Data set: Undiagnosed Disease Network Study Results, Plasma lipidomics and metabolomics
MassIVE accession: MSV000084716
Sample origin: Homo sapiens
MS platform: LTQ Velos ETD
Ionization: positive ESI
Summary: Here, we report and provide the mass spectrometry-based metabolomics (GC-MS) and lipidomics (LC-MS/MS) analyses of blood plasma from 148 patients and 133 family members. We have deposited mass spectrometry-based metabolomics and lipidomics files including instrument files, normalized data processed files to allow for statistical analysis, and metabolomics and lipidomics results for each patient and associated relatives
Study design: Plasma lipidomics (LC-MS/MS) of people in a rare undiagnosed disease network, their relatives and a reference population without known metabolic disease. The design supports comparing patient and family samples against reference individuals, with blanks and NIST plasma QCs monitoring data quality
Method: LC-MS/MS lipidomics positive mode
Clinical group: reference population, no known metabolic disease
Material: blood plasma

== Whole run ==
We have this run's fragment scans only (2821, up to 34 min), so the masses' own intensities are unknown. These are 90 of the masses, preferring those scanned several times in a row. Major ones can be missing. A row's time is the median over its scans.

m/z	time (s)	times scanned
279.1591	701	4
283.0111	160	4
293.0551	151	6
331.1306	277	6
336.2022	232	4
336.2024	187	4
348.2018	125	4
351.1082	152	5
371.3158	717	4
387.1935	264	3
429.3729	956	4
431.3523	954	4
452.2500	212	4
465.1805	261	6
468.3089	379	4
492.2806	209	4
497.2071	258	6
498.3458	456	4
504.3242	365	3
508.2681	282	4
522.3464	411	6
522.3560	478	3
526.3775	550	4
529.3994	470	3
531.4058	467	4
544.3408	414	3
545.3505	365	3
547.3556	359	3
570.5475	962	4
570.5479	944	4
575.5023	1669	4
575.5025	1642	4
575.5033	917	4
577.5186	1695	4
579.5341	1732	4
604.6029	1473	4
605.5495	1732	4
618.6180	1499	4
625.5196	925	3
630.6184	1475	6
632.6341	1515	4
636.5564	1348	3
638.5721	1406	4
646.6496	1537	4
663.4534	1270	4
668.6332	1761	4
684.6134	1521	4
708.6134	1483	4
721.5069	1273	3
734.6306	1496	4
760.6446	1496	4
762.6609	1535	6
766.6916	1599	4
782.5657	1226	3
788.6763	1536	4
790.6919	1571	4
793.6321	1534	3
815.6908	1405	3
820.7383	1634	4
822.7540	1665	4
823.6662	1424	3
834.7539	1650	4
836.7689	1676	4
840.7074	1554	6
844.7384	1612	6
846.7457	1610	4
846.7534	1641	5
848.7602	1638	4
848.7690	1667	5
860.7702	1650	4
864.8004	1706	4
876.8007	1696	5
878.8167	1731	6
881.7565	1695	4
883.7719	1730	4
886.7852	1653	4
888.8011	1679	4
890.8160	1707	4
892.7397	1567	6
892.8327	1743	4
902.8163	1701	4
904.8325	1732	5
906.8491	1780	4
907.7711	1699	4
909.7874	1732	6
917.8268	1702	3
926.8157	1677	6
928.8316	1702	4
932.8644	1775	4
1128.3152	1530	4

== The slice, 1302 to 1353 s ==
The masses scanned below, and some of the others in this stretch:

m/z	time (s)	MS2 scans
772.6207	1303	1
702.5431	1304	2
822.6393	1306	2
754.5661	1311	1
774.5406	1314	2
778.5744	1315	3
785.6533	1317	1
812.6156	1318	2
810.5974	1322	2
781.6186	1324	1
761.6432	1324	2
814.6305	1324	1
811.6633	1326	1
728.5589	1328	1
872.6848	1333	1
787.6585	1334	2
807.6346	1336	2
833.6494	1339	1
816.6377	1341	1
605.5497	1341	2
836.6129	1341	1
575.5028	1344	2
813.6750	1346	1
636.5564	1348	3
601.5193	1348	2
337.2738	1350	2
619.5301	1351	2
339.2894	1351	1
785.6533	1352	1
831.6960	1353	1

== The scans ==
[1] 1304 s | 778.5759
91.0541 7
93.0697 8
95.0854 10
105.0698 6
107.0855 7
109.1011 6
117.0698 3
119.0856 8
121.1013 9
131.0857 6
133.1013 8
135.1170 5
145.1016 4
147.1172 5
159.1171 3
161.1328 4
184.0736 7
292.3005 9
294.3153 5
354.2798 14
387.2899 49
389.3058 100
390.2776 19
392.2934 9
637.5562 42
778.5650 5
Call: The ion is C45H81NO7P+.
Peak formulas, by exact mass: 637.5562 C43H73O3+; 390.2776 C20H41NO4P+; 389.3058 C25H41O3+; 387.2899 C25H39O3+; 354.2798 C24H36NO+; 294.3153 C20H40N+; 292.3005 C20H38N+; 184.0736 C5H15NO4P+; 147.1172 C11H15+; 145.1016 C11H13+; 135.1170 C10H15+; 133.1013 C10H13+; 131.0857 C10H11+; 121.1013 C9H13+; 119.0856 C9H11+; 109.1011 C8H13+; 107.0855 C8H11+; 105.0698 C8H9+; 95.0854 C7H11+; 93.0697 C7H9+; 91.0541 C7H7+

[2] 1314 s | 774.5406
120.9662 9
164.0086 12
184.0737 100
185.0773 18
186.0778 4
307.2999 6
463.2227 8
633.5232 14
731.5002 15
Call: Best ion formula, uncertain: C43H78NNaO7P+. A better scan would help confirm this.
Peak formulas, by exact mass: 731.5002 C41H73NaO7P+ (C2H5N lost); 463.2227 C23H37NaO6P+; 307.2999 C21H39O+; 164.0086 C2H8NNaO4P+

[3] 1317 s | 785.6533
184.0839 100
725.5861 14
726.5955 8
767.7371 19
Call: Probably SM 40:2;O2, C45H89N2O6P, as [M+H]+.
Peak formulas, by exact mass: 725.5861 C43H82O6P+ (C2H8N2 lost); 184.0839 C8H12N2O3+•

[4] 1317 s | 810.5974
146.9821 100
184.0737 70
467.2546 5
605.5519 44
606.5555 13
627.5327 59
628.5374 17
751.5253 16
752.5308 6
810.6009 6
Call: The ion is C44H86NNaO8P+. A better scan would help confirm this.
Peak formulas, by exact mass: 810.6009 C44H86NNaO8P+ (precursor); 751.5253 C41H77NaO8P+ (C3H9N lost); 605.5519 C39H73O4+; 467.2546 C23H41NaO6P+; 146.9821 C2H5NaO4P+

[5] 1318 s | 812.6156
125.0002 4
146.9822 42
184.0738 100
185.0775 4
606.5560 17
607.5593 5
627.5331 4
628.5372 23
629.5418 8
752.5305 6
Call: Ion C46H87NO8P+, likely [M+H]+ of C46H86NO8P; structure open.
Peak formulas, by exact mass: 184.0738 C5H15NO4P+

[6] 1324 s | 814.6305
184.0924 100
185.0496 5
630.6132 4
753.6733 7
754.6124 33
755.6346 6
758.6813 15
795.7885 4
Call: Best ion formula, uncertain: C46H89NO8P+. A better scan would help confirm this. Much of the strong signal is not assigned to this ion.

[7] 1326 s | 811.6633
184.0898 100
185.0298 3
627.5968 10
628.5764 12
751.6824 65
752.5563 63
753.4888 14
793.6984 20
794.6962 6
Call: Best ion formula, uncertain: C45H93N2NaO6P+. A better scan would help confirm this.

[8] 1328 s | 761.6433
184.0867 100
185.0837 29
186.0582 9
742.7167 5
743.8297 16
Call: Best ion formula, uncertain: C43H88N2O6P+. What was isolated is the M+2 isotope of that ion.

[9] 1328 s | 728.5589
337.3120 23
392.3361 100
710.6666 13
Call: Best ion formula, uncertain: C41H79NO7P+.

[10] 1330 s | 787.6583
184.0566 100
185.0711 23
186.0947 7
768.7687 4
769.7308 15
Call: Best ion formula, uncertain: C45H90N2O6P+. What was isolated is the M+2 isotope of that ion.

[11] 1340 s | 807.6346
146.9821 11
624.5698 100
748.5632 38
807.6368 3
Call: Tentatively the lipid SM 40:2;O2 (C45H89N2O6P, [M+Na]+).
Peak formulas, by exact mass: 807.6368 C45H89N2NaO6P+ (precursor); 748.5632 C42H80NNaO6P+ (C3H9N lost); 146.9821 C2H5NaO4P+

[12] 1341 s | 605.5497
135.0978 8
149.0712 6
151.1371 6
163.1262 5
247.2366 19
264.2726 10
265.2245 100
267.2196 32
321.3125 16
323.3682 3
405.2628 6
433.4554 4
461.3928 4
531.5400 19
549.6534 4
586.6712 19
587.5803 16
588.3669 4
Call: Best ion formula, uncertain: C39H73O4+.

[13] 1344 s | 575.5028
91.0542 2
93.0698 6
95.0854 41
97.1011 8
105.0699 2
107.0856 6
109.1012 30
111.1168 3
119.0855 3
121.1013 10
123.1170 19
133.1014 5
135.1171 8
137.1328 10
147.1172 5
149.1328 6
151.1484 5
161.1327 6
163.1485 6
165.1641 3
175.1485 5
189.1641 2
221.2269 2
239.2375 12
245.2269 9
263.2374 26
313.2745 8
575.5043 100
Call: The ion is C37H67O4+. Class: Glycerolipids.
Peak formulas, by exact mass: 575.5043 C37H67O4+ (precursor); 313.2745 C19H37O3+; 263.2374 C18H31O+; 245.2269 C18H29+; 239.2375 C16H31O+; 221.2269 C16H29+; 189.1641 C14H21+; 175.1485 C13H19+; 165.1641 C12H21+; 163.1485 C12H19+; 161.1327 C12H17+; 151.1484 C11H19+; 149.1328 C11H17+; 147.1172 C11H15+; 137.1328 C10H17+; 135.1171 C10H15+; 133.1014 C10H13+; 123.1170 C9H15+; 121.1013 C9H13+; 119.0855 C9H11+; 111.1168 C8H15+; 109.1012 C8H13+; 107.0856 C8H11+; 105.0699 C8H9+; 97.1011 C7H13+; 95.0854 C7H11+; 93.0698 C7H9+; 91.0542 C7H7+

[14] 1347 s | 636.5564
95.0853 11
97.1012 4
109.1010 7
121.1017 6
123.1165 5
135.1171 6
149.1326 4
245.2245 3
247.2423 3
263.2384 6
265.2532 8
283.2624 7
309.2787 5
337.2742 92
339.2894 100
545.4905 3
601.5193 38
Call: The fragments point to diacylglycerol: DG 18:1_18:2, C39H70O5, [M+NH4]+.
Peak formulas, by exact mass: 601.5193 C39H69O4+ (H2O + NH3 lost); 339.2894 C21H39O3+; 337.2742 C21H37O3+; 309.2787 C20H37O2+; 283.2624 C18H35O2+; 265.2532 C18H33O+; 135.1171 C10H15+; 123.1165 C9H15+; 121.1017 C9H13+; 109.1010 C8H13+; 97.1012 C7H13+; 95.0853 C7H11+

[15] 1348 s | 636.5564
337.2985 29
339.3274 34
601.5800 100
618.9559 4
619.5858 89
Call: Best ion formula, uncertain: C39H74NO5+. A better scan would help confirm this. Much of the strong signal is not assigned to this ion.

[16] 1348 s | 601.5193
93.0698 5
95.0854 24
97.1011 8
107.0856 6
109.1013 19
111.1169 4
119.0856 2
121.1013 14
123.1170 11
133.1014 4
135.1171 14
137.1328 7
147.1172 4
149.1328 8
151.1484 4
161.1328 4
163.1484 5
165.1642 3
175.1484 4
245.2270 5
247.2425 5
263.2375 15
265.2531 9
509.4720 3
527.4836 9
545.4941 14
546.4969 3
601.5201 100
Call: Best ion formula, uncertain: C39H69O4+.
Peak formulas, by exact mass: 601.5201 C39H69O4+ (precursor); 545.4941 C36H65O3+ (C3H4O lost); 527.4836 C36H63O2+ (C3H6O2 lost); 509.4720 C36H61O+ (C3H8O3 lost); 265.2531 C18H33O+; 263.2375 C18H31O+; 247.2425 C18H31+; 245.2270 C18H29+; 175.1484 C13H19+; 165.1642 C12H21+; 163.1484 C12H19+; 161.1328 C12H17+; 151.1484 C11H19+; 149.1328 C11H17+; 147.1172 C11H15+; 137.1328 C10H17+; 135.1171 C10H15+; 133.1014 C10H13+; 123.1170 C9H15+; 121.1013 C9H13+; 119.0856 C9H11+; 111.1169 C8H15+; 109.1013 C8H13+; 107.0856 C8H11+; 97.1011 C7H13+; 95.0854 C7H11+; 93.0698 C7H9+

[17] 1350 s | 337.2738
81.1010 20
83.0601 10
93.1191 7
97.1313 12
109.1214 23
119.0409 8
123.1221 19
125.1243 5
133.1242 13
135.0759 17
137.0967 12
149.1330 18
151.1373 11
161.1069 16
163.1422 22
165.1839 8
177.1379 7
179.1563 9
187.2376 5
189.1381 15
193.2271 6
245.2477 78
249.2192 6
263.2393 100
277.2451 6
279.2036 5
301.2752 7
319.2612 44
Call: Best ion formula, uncertain: C21H37O3+.

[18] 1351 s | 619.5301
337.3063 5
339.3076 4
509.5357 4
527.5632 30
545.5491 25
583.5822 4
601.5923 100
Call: Comes out with scan 14, and the two masses fit one molecule, C39H70O5, as [M+NH4]+ there and [M+H]+ here. From this scan alone: Likely inorganic or metal-containing ion.

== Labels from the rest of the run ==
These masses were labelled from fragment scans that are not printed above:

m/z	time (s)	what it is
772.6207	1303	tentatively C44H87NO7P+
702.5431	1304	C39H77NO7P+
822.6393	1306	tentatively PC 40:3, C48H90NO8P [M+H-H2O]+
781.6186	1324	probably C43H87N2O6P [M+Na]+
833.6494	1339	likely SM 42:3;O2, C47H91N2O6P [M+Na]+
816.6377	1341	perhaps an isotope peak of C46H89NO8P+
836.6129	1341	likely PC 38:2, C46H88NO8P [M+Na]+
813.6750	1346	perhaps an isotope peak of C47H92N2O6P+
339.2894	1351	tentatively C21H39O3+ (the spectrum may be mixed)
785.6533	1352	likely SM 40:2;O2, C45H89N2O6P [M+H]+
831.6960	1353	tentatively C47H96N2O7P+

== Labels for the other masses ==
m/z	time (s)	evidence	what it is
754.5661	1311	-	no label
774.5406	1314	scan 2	tentatively C43H78NNaO7P+
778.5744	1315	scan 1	C45H81NO7P+
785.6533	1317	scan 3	likely SM 40:2;O2, C45H89N2O6P [M+H]+
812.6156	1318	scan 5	probably C46H86NO8P [M+H]+
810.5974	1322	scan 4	probably C44H86NNaO8P+
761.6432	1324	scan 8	perhaps an isotope peak of C43H88N2O6P+
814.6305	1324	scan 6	tentatively C46H89NO8P+ (the spectrum may be mixed)
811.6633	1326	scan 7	tentatively C45H93N2NaO6P+
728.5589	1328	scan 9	tentatively C41H79NO7P+
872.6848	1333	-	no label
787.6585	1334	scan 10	perhaps an isotope peak of C45H90N2O6P+
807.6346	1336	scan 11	tentatively SM 40:2;O2, C45H89N2O6P [M+Na]+
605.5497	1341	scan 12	tentatively C39H73O4+
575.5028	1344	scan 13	C37H67O4+
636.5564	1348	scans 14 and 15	DG 18:1_18:2, C39H70O5 [M+NH4]+
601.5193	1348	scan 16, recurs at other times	tentatively C39H69O4+ (perhaps background, or a peak's tail)
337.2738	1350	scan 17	tentatively C21H37O3+
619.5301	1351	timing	probably [M+H]+ of the molecule that gives 636.5564 (DG 18:1_18:2)

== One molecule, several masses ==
- At 1348 s, 2 masses probably come from one molecule, DG 18:1_18:2 (C39H70O5): 636.5564 [M+NH4]+ and 619.5301 [M+H]+.